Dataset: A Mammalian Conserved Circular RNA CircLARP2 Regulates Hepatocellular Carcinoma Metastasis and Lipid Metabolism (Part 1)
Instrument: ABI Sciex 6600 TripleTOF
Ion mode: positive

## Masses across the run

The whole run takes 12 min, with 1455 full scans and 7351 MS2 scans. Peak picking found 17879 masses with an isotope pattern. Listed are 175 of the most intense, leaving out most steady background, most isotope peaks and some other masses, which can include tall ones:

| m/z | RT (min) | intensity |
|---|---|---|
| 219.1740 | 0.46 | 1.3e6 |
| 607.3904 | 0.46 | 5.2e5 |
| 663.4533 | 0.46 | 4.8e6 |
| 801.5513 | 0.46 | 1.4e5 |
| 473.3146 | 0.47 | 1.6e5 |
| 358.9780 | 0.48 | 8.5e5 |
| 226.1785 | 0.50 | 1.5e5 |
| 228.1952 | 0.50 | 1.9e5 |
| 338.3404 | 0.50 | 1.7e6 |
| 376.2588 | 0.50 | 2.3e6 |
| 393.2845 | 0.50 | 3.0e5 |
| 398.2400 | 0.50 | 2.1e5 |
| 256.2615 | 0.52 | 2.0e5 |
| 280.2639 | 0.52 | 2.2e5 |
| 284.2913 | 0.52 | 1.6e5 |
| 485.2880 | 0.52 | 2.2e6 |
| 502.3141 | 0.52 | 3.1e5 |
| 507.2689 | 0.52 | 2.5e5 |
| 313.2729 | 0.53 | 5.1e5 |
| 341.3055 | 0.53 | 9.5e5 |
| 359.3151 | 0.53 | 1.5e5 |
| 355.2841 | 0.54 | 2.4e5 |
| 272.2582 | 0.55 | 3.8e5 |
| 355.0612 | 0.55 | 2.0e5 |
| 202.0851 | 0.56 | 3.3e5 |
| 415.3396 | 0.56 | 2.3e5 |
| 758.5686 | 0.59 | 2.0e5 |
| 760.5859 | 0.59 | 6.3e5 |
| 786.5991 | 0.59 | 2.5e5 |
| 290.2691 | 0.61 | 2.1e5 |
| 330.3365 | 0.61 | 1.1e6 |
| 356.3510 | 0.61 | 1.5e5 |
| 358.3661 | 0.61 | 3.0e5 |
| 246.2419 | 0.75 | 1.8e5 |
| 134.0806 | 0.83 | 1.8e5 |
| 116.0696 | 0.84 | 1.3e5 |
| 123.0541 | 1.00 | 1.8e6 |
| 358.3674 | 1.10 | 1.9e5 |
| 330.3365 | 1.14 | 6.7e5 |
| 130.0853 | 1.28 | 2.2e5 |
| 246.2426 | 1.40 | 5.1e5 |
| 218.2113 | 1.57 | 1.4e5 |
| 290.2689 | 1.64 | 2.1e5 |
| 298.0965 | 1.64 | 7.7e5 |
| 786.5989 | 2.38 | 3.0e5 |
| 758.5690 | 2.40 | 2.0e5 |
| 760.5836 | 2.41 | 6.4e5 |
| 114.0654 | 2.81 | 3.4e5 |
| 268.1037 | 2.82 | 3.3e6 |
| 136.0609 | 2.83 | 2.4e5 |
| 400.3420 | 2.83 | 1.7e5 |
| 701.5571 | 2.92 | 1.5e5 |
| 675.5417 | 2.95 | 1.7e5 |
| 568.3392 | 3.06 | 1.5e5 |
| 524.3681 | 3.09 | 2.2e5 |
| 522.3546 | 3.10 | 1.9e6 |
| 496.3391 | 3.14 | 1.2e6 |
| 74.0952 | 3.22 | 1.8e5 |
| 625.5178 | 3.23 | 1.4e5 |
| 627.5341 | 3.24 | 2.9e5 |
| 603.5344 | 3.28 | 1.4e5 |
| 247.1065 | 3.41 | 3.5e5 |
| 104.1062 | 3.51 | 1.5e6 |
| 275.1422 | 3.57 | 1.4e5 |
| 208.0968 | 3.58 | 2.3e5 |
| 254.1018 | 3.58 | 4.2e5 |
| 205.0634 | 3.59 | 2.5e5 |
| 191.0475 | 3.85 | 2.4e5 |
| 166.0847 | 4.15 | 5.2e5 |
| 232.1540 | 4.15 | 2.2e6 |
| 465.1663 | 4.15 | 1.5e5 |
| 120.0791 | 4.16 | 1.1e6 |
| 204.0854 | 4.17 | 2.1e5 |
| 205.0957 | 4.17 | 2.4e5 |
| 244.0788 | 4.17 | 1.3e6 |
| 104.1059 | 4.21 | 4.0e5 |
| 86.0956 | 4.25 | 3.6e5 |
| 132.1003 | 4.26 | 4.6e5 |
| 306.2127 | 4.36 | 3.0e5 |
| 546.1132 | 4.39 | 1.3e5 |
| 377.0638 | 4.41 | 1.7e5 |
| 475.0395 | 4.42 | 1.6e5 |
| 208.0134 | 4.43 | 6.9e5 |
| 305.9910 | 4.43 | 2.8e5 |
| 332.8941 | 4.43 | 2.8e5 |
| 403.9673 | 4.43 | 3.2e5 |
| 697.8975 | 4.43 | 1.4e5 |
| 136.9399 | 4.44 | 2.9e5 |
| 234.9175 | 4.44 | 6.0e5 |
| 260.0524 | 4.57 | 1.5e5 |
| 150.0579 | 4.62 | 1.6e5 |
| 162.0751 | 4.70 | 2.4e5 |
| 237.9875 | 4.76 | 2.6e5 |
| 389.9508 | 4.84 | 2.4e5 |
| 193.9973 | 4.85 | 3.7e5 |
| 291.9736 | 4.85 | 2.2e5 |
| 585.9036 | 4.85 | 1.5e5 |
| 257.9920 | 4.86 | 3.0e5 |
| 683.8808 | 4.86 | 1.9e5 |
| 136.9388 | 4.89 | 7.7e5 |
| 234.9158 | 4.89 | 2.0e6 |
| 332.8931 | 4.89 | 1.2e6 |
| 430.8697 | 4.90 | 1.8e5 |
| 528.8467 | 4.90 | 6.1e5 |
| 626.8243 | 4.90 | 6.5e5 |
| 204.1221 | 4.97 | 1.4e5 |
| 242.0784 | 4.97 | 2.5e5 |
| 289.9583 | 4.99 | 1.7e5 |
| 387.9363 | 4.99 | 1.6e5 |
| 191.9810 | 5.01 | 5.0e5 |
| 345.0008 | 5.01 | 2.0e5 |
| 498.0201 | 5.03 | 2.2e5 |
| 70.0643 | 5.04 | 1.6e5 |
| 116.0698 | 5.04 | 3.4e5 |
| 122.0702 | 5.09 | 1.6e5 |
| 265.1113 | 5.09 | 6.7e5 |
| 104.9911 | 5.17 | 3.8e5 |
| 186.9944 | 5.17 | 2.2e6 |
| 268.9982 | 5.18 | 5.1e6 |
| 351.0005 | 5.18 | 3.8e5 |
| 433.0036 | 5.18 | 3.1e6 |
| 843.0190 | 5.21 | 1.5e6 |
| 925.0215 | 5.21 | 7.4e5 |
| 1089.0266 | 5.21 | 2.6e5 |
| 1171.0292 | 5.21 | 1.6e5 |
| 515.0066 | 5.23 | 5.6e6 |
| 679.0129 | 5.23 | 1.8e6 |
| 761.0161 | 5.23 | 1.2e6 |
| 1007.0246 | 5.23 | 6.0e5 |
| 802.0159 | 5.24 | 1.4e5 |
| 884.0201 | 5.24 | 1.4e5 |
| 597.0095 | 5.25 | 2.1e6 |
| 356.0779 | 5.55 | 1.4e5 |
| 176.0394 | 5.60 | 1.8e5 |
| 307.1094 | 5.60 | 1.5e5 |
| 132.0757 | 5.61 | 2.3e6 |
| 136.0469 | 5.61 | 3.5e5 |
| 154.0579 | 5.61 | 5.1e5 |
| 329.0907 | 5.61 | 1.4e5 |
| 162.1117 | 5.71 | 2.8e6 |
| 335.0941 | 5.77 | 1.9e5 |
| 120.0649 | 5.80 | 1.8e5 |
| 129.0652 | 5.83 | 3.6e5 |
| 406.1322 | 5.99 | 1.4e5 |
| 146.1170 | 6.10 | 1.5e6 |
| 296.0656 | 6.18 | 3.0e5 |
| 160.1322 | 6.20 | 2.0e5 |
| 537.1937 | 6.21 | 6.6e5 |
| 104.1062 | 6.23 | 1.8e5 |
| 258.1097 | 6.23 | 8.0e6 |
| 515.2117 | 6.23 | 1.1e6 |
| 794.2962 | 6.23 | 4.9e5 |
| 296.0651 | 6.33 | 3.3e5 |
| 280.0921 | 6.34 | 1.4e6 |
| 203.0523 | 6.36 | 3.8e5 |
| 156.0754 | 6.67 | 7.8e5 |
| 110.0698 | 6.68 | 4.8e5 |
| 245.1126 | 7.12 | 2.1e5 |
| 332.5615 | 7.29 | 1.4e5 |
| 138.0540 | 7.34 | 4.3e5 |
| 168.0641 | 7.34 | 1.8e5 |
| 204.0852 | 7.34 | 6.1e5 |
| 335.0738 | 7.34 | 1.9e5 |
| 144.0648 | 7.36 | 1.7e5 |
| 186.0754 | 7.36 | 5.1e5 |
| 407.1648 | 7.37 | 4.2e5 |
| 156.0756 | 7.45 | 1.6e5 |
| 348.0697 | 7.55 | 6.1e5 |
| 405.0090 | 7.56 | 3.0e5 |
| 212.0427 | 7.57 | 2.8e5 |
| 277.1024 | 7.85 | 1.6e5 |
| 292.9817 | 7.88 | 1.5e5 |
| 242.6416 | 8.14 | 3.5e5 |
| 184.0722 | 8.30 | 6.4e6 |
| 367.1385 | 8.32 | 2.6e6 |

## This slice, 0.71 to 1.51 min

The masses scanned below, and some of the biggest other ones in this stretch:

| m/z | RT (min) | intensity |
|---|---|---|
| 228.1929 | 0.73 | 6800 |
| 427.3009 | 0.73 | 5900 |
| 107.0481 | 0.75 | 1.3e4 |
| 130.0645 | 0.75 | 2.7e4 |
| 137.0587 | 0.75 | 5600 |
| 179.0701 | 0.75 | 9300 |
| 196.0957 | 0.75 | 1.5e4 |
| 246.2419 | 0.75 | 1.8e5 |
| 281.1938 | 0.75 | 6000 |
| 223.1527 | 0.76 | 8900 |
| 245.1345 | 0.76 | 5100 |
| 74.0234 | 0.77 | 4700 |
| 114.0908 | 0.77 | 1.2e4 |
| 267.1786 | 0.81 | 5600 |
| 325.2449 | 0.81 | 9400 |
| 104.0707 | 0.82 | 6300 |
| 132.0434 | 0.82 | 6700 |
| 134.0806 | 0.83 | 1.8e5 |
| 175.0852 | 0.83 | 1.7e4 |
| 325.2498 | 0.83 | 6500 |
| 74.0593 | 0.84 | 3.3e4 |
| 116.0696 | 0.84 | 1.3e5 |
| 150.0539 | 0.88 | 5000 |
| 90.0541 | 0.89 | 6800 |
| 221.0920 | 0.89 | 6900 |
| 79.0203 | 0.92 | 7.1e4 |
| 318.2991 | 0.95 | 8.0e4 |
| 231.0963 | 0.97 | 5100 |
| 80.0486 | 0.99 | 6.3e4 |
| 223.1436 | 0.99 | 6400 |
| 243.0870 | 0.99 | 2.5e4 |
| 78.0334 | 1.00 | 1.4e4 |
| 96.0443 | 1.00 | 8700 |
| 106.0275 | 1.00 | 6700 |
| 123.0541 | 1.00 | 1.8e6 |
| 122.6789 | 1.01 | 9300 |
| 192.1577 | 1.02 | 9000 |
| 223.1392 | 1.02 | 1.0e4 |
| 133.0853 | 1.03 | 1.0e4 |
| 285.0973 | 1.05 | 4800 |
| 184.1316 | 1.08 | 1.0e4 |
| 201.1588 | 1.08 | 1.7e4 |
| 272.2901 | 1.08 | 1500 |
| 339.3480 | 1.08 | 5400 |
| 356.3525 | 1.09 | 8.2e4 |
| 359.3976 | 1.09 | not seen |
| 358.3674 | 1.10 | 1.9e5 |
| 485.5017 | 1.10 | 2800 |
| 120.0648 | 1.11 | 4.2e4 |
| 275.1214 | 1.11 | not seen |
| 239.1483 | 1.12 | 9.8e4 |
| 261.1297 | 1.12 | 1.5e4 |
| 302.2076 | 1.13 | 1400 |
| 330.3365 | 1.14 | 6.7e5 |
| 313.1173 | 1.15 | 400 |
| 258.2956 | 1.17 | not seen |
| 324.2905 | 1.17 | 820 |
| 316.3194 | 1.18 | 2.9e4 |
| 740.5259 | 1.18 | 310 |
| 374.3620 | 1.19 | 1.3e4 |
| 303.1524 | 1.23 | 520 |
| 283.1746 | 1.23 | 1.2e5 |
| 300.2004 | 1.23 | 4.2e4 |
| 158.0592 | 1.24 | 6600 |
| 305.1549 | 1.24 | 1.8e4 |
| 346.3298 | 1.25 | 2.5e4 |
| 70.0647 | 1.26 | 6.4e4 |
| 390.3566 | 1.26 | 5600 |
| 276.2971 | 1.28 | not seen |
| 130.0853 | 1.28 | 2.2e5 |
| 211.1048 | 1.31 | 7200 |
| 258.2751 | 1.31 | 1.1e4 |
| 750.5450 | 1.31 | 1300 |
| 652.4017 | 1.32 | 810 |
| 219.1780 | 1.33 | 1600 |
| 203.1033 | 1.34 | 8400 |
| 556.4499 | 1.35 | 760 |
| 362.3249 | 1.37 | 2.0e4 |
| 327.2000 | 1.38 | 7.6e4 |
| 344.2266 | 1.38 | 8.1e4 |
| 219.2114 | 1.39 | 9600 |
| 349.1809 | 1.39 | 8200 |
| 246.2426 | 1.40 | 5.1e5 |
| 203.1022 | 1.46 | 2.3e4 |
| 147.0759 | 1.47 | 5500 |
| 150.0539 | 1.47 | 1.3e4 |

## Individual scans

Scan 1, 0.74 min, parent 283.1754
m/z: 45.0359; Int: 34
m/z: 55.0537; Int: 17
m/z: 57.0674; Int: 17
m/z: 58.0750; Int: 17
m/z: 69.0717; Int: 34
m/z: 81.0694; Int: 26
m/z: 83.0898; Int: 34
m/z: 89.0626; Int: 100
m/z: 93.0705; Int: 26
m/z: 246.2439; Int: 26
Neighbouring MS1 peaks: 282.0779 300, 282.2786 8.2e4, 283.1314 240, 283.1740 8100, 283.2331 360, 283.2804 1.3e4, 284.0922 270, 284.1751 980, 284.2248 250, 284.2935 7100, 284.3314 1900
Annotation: Composition C12H27O7+; not identified further. This scan alone may not settle the call. Much of the strong signal is not assigned to this ion. The spectrum may be mixed.

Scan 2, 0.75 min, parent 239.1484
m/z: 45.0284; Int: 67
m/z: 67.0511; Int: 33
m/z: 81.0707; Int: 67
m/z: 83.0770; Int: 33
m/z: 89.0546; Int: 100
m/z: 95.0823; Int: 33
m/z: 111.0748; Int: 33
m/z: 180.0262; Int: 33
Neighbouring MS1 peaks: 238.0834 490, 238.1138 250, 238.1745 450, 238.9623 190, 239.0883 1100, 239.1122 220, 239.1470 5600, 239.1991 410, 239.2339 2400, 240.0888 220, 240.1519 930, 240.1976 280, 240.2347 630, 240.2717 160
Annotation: Composition C10H23O6+; not identified further. This scan alone may not settle the call. Much of the strong signal is not assigned to this ion.

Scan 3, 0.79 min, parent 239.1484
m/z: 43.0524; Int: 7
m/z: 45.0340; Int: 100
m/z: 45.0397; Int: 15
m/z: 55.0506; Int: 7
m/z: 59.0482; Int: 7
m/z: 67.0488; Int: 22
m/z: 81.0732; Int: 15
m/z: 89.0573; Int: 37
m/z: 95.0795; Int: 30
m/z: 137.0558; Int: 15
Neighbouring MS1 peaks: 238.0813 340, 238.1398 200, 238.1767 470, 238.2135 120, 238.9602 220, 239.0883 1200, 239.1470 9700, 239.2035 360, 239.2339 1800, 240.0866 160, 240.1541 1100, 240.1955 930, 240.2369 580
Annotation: Best ion formula, uncertain: C10H23O6+. Much of the strong signal is not assigned to this ion.

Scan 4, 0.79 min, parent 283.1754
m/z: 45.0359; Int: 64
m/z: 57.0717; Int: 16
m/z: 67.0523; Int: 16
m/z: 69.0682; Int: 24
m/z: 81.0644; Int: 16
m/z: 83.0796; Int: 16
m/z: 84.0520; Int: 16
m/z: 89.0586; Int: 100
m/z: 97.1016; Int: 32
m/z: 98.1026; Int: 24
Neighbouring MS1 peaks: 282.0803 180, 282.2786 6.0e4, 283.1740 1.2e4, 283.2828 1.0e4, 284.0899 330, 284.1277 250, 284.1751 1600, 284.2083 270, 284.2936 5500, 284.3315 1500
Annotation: Composition C12H27O7+; not identified further. This scan alone may not settle the call. Much of the strong signal is not assigned to this ion. The spectrum may be mixed.

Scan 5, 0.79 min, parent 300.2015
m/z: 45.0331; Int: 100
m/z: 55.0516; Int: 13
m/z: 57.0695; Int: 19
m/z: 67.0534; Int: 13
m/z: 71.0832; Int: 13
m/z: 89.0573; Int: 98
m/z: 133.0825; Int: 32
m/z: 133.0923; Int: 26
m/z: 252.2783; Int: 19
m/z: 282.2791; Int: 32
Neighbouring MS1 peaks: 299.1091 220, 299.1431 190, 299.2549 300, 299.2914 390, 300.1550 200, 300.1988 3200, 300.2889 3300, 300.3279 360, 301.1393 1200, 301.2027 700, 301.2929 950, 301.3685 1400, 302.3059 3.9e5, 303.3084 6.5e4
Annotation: Comes out with scan 1, and the two masses fit one molecule, C12H26O7, as [M+H]+ there and [M+NH4]+ here. The ion is then C12H30NO7+.

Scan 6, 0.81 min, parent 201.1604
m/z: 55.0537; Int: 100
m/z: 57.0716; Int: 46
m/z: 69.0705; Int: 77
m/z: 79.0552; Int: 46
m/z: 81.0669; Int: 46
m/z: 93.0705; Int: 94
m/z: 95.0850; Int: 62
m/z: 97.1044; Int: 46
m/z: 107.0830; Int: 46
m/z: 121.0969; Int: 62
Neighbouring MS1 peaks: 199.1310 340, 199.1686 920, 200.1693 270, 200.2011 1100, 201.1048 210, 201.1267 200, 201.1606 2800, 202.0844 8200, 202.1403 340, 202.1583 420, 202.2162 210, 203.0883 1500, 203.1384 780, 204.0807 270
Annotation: Composition C10H21N2O2+; not identified further. This scan alone may not settle the call.

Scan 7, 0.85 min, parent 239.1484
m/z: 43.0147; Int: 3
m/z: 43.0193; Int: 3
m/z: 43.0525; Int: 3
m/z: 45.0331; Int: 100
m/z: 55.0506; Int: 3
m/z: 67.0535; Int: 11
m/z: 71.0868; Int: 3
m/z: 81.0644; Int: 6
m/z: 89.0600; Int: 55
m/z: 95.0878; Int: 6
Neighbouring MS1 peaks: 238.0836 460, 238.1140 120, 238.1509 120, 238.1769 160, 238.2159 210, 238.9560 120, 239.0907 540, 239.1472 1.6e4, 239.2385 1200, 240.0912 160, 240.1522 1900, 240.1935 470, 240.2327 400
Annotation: [M+H]+ of C10H22O6; best candidate, uncertain: pentaethylene glycol, OCCOCCOCCOCCOCCO. (p = 0.50).
Possible structures for C10H22O6 [M+H]+ (probability): pentaethylene glycol, OCCOCCOCCOCCOCCO: 0.50; not listed: 0.50
Assigned peaks: m/z 89.0600 C4H9O2+ (loss of C6H14O4); m/z 67.0535 C5H7+; m/z 45.0331 C2H5O+ (loss of C8H18O5)

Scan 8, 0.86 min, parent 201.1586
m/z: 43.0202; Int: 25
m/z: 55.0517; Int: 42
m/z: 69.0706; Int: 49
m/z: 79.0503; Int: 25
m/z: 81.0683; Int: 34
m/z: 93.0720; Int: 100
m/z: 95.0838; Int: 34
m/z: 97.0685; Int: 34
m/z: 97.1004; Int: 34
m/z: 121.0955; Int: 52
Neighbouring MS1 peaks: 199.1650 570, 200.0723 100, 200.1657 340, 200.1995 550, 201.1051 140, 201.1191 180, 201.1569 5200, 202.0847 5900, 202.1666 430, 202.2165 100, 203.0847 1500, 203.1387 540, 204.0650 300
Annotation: Best ion formula, uncertain: C10H21N2O2+. This spectrum alone may not be enough to confirm it. Much of the strong signal is not assigned to this ion.

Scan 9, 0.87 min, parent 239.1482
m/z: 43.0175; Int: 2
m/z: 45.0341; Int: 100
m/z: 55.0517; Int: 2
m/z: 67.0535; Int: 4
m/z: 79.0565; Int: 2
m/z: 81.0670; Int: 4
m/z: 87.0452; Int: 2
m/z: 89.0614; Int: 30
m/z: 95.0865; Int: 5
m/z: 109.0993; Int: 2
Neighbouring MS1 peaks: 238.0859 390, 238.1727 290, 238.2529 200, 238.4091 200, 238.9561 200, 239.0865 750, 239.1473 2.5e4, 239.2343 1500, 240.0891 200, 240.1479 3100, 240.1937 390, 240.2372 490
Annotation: Likely pentaethylene glycol, OCCOCCOCCOCCOCCO (C10H22O6, [M+H]+). (p = 0.79). Class: Organooxygen compounds.
Possible structures for C10H22O6 [M+H]+ (probability): pentaethylene glycol, OCCOCCOCCOCCOCCO: 0.79; not listed: 0.21
Assigned peaks: m/z 95.0865 C7H11+; m/z 45.0341 C2H5O+ (loss of C8H18O5)

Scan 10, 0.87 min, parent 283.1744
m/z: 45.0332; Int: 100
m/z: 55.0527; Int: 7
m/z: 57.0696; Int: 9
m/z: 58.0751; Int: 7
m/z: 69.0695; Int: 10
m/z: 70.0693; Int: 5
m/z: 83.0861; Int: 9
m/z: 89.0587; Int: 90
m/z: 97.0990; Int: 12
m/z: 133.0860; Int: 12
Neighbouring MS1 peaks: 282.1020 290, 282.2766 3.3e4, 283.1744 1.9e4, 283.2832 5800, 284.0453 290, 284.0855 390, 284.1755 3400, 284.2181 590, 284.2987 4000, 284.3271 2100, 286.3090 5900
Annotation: [M+H]+ of C12H26O7; best candidate, uncertain: Hexaethylene glycol, OCCOCCOCCOCCOCCOCCO. (p = 0.68). Class: Organooxygen compounds. This scan alone may not settle the call.
Possible structures for C12H26O7 [M+H]+ (probability): Hexaethylene glycol, OCCOCCOCCOCCOCCOCCO: 0.68; not listed: 0.32
Assigned peaks: m/z 133.0860 C6H13O3+ (loss of C6H14O4); m/z 89.0587 C4H9O2+ (loss of C8H18O5); m/z 83.0861 C6H11+; m/z 69.0695 C5H9+; m/z 57.0696 C4H9+; m/z 55.0527 C4H7+; m/z 45.0332 C2H5O+

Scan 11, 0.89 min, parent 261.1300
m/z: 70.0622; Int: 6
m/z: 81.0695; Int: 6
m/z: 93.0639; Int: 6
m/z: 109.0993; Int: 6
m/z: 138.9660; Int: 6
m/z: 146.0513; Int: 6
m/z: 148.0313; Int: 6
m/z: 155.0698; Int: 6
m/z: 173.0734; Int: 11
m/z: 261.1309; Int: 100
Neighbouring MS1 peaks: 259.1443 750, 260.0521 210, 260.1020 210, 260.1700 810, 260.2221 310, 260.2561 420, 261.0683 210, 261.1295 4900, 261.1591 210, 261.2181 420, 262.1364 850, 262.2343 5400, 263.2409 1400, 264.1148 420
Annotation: Appears at about the same time as scan 9, and together they fit one molecule, C10H22O6, as [M+H]+ there and [M+Na]+ here. That would make the ion C10H22NaO6+.

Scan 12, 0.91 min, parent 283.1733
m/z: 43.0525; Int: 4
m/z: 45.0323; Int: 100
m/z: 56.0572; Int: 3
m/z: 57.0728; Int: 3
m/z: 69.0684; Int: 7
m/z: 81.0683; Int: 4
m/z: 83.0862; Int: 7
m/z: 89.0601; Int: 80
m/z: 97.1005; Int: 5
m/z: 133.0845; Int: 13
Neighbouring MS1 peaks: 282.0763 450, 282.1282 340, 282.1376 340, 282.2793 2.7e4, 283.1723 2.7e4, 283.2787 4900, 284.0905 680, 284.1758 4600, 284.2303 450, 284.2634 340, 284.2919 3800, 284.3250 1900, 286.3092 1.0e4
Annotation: [M+H]+ of C12H26O7; best candidate, uncertain: Hexaethylene glycol, OCCOCCOCCOCCOCCOCCO. (p = 0.70). Class: Organooxygen compounds.
Possible structures for C12H26O7 [M+H]+ (probability): Hexaethylene glycol, OCCOCCOCCOCCOCCOCCO: 0.70; not listed: 0.30
Assigned peaks: m/z 133.0845 C6H13O3+ (loss of C6H14O4); m/z 97.1005 C7H13+; m/z 89.0601 C4H9O2+ (loss of C8H18O5); m/z 83.0862 C6H11+; m/z 69.0684 C5H9+; m/z 45.0323 C2H5O+

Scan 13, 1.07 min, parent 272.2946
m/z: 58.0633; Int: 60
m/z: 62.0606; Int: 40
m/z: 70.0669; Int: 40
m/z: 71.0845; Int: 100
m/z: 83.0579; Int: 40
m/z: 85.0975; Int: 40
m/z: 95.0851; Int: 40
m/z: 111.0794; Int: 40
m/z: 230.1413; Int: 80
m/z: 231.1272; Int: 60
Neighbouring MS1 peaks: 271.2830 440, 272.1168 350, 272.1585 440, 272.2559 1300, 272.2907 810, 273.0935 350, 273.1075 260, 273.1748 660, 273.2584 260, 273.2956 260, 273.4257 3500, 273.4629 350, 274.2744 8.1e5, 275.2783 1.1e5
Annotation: Fragments with one fitting formula: 71.0845 C5H11+, 62.0606 C2H8NO+.

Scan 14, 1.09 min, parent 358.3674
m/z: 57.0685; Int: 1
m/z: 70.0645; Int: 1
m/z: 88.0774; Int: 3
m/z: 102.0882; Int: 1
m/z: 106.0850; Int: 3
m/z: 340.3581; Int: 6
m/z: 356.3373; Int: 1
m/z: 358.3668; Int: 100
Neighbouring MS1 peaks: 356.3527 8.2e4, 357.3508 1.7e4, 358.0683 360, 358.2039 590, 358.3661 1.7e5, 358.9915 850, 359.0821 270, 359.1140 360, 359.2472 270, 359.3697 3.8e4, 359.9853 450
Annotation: Composition C22H48NO2+; not identified further. (p = 1.00).
Assigned peaks: m/z 358.3668 precursor; m/z 340.3581 C22H46NO+ (loss of H2O); m/z 57.0685 C4H9+

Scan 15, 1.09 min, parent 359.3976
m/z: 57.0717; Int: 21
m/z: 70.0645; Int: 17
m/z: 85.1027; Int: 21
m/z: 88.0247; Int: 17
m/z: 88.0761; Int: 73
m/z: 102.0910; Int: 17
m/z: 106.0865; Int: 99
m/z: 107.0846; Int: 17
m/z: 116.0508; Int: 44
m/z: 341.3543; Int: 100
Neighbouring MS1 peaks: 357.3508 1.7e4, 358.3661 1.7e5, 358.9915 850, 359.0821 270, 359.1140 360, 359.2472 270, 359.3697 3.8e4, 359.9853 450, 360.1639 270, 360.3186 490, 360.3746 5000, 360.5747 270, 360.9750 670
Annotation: Fragments with one fitting formula: 106.0865 C4H12NO2+, 88.0761 C4H10NO+, 70.0645 C4H8N+.

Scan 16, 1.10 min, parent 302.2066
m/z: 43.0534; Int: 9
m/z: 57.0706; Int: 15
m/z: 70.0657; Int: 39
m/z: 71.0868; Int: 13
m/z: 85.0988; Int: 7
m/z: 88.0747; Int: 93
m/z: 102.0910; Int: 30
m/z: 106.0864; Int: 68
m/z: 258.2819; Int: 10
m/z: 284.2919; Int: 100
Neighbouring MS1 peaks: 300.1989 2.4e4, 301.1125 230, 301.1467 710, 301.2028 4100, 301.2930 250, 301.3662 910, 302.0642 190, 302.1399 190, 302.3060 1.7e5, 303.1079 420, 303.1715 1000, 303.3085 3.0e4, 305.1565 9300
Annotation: Best ion formula, uncertain: C14H28N3O4+. This spectrum alone may not be enough to confirm it. (p = 0.67) The spectrum may be mixed.
Assigned peaks: m/z 106.0864 C4H12NO2+ (loss of C10H16N2O2); m/z 102.0910 C5H12NO+; m/z 88.0747 C4H10NO+; m/z 71.0868 C5H11+; m/z 70.0657 C4H8N+; m/z 57.0706 C4H9+; m/z 43.0534 C3H7+

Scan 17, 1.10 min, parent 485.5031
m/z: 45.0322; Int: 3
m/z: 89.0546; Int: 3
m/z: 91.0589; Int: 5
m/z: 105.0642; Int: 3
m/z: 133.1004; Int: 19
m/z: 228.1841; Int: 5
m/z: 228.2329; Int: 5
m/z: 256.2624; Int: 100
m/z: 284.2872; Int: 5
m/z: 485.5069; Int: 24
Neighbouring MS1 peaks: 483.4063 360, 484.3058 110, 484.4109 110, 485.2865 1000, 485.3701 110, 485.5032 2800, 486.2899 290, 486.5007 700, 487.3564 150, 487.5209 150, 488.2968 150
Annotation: Tentative formulas, best first: C30H65N2O2+, score 0.74. If right, neutral C30H64N2O2, [M+H]+. If C30H65N2O2+: assigned product ions: 256.2624 C16H34NO+, 228.2329 C14H30NO+, 133.1004 C10H13+.

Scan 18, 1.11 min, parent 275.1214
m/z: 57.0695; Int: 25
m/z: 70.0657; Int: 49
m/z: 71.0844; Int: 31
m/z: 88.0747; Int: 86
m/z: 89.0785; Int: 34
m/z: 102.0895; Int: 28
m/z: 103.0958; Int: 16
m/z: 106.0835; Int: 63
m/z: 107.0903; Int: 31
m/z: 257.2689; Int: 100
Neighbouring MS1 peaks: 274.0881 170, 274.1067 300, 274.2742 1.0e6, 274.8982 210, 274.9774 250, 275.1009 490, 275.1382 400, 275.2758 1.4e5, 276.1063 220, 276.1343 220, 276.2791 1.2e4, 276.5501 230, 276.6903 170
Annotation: Fragments with one fitting formula: 88.0747 C4H10NO+, 71.0844 C5H11+, 70.0657 C4H8N+, 57.0695 C4H9+.

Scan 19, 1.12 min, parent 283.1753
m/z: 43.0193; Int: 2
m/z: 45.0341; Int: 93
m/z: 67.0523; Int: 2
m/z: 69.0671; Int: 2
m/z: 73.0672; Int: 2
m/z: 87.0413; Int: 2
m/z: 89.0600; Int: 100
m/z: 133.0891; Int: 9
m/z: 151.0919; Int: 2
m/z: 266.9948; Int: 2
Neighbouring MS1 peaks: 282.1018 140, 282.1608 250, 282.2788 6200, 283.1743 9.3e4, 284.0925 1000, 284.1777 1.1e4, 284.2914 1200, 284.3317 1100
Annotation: Hexaethylene glycol, OCCOCCOCCOCCOCCOCCO; C12H26O7, [M+H]+. No standard was run. (p = 0.95).
Possible structures for C12H26O7 [M+H]+ (probability): Hexaethylene glycol, OCCOCCOCCOCCOCCOCCO: 0.95; not listed: 0.05
Assigned peaks: m/z 89.0600 C4H9O2+ (*CCOCCO); m/z 45.0341 C2H5O+

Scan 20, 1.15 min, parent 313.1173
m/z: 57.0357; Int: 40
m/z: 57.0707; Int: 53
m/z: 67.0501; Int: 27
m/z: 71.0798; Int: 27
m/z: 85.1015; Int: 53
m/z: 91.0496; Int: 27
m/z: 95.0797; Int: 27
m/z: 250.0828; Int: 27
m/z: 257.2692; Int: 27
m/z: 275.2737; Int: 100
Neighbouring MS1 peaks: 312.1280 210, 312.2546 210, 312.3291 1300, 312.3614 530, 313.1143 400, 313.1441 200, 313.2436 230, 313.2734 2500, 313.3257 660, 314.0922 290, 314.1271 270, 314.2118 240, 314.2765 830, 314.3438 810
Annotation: Fragments with one fitting formula: 85.1015 C6H13+, 57.0707 C4H9+. The spectrum may be mixed.

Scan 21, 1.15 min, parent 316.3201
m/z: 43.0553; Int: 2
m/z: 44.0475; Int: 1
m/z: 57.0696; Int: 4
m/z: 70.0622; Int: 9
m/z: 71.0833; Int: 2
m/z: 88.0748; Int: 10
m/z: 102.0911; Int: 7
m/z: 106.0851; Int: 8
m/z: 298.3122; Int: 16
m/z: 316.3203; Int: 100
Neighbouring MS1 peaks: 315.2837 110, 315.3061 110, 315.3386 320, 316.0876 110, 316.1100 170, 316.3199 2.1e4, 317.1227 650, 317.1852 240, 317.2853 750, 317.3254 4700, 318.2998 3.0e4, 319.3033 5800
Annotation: Composition C19H42NO2+; not identified further. (p = 1.00).
Assigned peaks: m/z 316.3203 precursor; m/z 298.3122 C19H40NO+ (loss of H2O); m/z 57.0696 C4H9+; m/z 43.0553 C3H7+

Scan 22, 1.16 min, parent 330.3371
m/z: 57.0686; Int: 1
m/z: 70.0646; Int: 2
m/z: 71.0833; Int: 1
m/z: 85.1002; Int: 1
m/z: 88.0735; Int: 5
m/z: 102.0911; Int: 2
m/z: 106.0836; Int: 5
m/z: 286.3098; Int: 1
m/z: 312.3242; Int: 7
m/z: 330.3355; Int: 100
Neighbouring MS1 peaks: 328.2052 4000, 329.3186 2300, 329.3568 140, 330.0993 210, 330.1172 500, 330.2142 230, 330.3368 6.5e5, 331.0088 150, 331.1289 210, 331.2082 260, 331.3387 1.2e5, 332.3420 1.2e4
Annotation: Composition C20H44NO2+; not identified further. (p = 1.00).
Assigned peaks: m/z 330.3355 precursor; m/z 312.3242 C20H42NO+ (loss of H2O); m/z 286.3098 C18H40NO+ (loss of C2H4O); m/z 85.1002 C6H13+; m/z 57.0686 C4H9+

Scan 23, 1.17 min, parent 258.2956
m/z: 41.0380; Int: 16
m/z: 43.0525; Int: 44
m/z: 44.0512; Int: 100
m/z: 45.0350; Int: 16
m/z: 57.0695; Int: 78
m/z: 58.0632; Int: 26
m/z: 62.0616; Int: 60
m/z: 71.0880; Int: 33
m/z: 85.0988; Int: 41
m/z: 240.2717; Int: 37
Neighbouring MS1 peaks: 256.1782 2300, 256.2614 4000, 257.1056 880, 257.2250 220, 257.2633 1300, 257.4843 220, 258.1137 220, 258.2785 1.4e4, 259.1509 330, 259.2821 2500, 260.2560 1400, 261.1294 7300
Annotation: Fragments with one fitting formula: 57.0695 C4H9+, 41.0380 C3H5+.

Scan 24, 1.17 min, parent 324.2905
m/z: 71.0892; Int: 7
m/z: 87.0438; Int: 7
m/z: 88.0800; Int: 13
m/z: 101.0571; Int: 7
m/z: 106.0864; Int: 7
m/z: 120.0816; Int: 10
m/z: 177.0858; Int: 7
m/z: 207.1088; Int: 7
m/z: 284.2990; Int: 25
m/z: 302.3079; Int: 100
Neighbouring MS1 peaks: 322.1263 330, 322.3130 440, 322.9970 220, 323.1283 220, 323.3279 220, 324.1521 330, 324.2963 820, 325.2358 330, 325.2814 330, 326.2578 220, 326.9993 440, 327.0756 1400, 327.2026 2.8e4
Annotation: Fragments with one fitting formula: 120.0816 C8H10N+, 106.0864 C4H12NO2+, 87.0438 C4H7O2+.

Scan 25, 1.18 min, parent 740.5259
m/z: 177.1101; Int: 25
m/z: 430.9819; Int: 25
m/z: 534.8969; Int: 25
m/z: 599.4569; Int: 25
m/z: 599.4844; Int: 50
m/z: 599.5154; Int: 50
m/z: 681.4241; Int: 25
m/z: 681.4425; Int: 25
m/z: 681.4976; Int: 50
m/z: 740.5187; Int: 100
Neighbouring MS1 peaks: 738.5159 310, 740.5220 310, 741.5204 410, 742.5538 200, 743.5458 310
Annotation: Best ion formula, uncertain: C41H75NO8P+. This scan alone may not settle the call.

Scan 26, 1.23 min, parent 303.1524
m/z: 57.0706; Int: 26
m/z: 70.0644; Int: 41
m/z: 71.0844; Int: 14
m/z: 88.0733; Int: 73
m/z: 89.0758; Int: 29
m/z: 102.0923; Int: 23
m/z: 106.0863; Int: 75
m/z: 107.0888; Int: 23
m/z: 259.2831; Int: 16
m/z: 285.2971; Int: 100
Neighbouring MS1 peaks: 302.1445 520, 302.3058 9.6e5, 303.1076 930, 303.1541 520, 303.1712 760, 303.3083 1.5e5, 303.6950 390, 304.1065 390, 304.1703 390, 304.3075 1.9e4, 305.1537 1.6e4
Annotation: Fragments with one fitting formula: 106.0863 C4H12NO2+, 102.0923 C5H12NO+, 71.0844 C5H11+, 70.0644 C4H8N+, 57.0706 C4H9+. The spectrum may be mixed.

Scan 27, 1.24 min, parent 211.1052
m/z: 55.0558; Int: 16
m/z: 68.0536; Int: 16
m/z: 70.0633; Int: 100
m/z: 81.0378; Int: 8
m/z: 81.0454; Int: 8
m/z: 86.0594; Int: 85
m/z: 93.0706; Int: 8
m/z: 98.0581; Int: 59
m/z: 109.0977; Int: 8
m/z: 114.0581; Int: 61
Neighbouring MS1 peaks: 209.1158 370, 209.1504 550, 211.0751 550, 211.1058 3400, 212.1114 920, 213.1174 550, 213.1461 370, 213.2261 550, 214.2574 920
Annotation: Composition C10H15N2O3+; not identified further. This scan alone may not settle the call.

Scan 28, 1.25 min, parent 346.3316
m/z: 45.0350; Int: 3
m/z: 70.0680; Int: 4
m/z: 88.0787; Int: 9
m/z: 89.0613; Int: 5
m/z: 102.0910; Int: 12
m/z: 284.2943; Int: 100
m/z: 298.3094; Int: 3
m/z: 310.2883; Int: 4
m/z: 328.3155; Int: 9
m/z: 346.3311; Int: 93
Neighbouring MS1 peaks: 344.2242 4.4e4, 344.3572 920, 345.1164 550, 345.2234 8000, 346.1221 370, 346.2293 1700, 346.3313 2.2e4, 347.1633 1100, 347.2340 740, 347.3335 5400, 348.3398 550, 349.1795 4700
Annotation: Tentatively 2-[2-(2-hydroxyethoxy)ethyl-tetradecylamino]ethanol, CCCCCCCCCCCCCCN(CCO)CCOCCO or a related isomer (C20H43NO3, [M+H]+). This scan alone may not settle the call. (p = 0.60).
Assigned peaks: m/z 346.3311 precursor; m/z 284.2943 C18H38NO+ (loss of C2H6O2); m/z 102.0910 C5H12NO+

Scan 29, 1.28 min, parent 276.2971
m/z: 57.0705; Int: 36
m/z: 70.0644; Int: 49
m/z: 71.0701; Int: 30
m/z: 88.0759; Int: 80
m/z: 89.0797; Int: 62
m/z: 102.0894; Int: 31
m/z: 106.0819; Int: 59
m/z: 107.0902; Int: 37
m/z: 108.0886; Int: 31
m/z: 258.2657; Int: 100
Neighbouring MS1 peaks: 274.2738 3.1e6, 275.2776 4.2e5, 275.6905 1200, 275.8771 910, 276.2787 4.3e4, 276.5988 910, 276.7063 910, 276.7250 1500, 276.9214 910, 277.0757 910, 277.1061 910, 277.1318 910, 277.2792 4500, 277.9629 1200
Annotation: Fragments with one fitting formula: 70.0644 C4H8N+, 57.0705 C4H9+.

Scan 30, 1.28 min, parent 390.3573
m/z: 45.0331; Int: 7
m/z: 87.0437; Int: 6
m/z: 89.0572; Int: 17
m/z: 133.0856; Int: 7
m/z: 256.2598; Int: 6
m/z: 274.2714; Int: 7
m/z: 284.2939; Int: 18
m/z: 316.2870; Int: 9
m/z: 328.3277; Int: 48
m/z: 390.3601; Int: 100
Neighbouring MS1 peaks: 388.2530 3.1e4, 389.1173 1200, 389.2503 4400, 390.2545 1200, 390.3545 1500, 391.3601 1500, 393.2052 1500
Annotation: Fragments with one fitting formula: 87.0437 C4H7O2+, 45.0331 C2H5O+.

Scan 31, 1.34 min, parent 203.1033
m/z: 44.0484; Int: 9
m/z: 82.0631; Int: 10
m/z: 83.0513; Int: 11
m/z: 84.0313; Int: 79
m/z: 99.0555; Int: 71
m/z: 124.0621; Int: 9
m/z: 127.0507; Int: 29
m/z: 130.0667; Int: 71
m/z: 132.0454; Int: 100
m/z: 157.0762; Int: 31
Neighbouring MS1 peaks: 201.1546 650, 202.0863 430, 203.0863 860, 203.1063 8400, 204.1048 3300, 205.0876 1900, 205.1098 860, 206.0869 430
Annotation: Fragments with one fitting formula: 99.0555 C4H7N2O+, 44.0484 C2H6N+.

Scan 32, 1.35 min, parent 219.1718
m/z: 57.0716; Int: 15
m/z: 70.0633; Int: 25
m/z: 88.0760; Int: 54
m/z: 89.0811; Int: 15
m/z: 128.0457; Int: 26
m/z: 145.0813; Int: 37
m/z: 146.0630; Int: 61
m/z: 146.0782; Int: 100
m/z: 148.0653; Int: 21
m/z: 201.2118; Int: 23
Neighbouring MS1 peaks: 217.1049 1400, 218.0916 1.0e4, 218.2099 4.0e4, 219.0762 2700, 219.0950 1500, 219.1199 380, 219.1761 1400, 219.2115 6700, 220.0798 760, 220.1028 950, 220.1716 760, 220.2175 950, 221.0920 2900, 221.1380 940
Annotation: Fragments with one fitting formula: 88.0760 C4H10NO+.

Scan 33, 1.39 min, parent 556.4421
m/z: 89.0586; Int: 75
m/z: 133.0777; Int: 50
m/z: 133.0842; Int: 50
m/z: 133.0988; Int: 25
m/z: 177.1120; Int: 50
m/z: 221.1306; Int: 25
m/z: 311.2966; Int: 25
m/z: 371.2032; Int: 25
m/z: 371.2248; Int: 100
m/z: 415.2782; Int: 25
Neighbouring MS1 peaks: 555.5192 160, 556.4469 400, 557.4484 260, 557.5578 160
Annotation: Tentatively Octaethylene glycol monododecyl ether, CCCCCCCCCCCCOCCOCCOCCOCCOCCOCCOCCOCCO or a related isomer (C28H58O9, [M+NH4]+). (p = 0.52).
Possible structures for C28H58O9 [M+NH4]+ (probability): Octaethylene glycol monododecyl ether, CCCCCCCCCCCCOCCOCCOCCOCCOCCOCCOCCOCCO: 0.41; not listed: 0.59
Assigned peaks: m/z 371.2248 C16H35O9+ (loss of C12H27N); m/z 221.1306 C17H17+; m/z 177.1120 C8H17O4+; m/z 133.0842 C6H13O3+; m/z 89.0586 C4H9O2+

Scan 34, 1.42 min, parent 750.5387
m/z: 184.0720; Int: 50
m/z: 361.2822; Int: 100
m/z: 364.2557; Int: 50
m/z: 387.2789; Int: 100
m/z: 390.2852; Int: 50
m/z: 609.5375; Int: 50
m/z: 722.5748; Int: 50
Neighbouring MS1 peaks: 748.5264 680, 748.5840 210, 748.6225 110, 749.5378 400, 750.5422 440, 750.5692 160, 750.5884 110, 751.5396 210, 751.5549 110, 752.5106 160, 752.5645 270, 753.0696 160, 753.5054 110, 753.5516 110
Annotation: Best ion formula, uncertain: C43H77NO7P+.

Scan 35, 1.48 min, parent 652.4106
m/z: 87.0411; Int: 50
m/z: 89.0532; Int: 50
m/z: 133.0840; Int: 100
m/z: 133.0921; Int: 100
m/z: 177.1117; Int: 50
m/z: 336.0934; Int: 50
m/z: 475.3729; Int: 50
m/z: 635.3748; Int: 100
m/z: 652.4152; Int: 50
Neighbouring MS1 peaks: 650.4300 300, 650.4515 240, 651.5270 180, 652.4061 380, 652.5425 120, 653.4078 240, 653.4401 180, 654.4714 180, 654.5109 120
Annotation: Best ion formula, uncertain: C28H62NO15+.

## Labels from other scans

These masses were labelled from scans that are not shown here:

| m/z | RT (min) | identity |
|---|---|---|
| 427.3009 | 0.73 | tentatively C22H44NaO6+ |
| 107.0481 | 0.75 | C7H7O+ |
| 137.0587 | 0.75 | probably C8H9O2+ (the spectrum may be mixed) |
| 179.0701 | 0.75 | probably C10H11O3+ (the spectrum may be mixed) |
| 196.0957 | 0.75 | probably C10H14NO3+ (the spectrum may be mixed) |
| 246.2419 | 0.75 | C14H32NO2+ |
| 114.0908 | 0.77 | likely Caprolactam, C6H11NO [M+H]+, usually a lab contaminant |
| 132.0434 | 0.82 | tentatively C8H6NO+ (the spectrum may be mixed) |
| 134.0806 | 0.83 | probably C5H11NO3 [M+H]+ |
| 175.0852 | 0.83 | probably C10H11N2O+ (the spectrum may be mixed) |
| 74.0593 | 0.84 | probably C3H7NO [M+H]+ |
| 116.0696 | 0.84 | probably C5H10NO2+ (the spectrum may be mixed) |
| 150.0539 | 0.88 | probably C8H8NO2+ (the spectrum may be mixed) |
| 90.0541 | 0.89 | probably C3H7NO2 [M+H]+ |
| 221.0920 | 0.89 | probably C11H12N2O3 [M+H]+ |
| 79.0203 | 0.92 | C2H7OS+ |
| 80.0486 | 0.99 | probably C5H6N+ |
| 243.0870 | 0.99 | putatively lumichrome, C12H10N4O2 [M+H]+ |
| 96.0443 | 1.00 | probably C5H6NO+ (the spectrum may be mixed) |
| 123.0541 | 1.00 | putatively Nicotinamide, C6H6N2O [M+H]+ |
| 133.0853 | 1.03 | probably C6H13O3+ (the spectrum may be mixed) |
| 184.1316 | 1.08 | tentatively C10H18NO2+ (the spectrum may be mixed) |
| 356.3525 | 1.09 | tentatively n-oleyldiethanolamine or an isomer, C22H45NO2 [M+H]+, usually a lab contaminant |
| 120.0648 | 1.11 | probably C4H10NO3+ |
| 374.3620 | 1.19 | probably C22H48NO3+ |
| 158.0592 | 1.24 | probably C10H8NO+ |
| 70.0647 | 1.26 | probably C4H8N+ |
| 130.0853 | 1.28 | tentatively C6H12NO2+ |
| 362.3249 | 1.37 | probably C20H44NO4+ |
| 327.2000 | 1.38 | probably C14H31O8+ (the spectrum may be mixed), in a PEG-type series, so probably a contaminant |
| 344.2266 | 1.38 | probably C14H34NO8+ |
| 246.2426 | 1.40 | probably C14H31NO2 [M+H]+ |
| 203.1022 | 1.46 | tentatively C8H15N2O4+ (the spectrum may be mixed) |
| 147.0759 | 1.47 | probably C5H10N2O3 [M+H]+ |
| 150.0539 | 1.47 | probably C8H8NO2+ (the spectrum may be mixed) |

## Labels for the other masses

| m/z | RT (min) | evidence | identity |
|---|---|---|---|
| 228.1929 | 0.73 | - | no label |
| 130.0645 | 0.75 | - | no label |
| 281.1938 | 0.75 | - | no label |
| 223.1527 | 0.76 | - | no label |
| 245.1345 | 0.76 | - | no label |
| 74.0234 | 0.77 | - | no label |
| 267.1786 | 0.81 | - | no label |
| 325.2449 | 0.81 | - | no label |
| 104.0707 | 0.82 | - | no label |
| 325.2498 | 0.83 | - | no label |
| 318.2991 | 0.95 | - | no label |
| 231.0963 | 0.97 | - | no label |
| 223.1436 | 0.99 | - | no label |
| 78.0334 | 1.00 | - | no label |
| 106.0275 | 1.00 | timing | probably [M+H-NH3]+ of the molecule that gives 123.0541 (putatively Nicotinamide) |
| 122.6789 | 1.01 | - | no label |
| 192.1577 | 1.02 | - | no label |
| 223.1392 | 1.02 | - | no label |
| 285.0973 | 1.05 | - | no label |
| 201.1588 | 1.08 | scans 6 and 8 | probably C10H21N2O2+ |
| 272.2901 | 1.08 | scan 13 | no label |
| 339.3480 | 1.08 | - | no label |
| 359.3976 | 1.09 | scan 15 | no label |
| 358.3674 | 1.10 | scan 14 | C22H48NO2+ |
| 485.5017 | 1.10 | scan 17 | no label |
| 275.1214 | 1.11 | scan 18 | no label |
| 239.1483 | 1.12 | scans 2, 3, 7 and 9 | likely pentaethylene glycol, C10H22O6 [M+H]+, usually a lab contaminant |
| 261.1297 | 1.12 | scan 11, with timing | probably [M+Na]+ of the molecule that gives 239.1483 (likely pentaethylene glycol), usually a lab contaminant |
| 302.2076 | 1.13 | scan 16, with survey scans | probably an isotope peak of 300.2004, and not the ion that its scan alone suggests |
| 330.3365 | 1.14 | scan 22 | C20H44NO2+ |
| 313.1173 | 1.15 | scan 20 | no label |
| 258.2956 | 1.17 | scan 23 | no label |
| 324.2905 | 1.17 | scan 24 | no label |
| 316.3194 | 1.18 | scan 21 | C19H42NO2+ |
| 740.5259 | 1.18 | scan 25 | tentatively C41H75NO8P+ |
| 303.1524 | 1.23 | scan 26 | no label |
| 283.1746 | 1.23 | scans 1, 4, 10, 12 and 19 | Hexaethylene glycol, C12H26O7 [M+H]+, usually a lab contaminant |
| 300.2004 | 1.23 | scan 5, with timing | probably [M+NH4]+ of the molecule that gives 283.1746 (Hexaethylene glycol), usually a lab contaminant |
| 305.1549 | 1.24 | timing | probably [M+Na]+ of the molecule that gives 283.1746 (Hexaethylene glycol), usually a lab contaminant |
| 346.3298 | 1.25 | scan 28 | tentatively 2-[2-(2-hydroxyethoxy)ethyl-tetradecylamino]ethanol or an isomer, C20H43NO3 [M+H]+, usually a lab contaminant |
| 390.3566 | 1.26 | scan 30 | no label |
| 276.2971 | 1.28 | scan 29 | no label |
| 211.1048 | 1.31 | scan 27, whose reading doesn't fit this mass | no label |
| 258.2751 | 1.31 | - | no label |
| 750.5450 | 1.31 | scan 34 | tentatively C43H77NO7P+ |
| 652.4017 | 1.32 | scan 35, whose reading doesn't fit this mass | no label |
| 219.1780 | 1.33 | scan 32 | no label |
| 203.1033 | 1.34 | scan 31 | no label |
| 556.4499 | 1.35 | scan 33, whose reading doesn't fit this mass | no label |
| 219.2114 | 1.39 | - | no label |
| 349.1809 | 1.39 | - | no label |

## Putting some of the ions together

- At 1.00 min, 2 masses probably come from one molecule, putatively Nicotinamide (C6H6N2O): 123.0541 [M+H]+ and 106.0275 [M+H-NH3]+.
- At 1.12 min, 2 masses probably come from one molecule, likely pentaethylene glycol (C10H22O6), usually a lab contaminant: 239.1483 [M+H]+ and 261.1297 [M+Na]+.
- At 1.23 min, 3 masses probably come from one molecule, Hexaethylene glycol (C12H26O7), usually a lab contaminant: 283.1746 [M+H]+, 305.1549 [M+Na]+ and 300.2004 [M+NH4]+.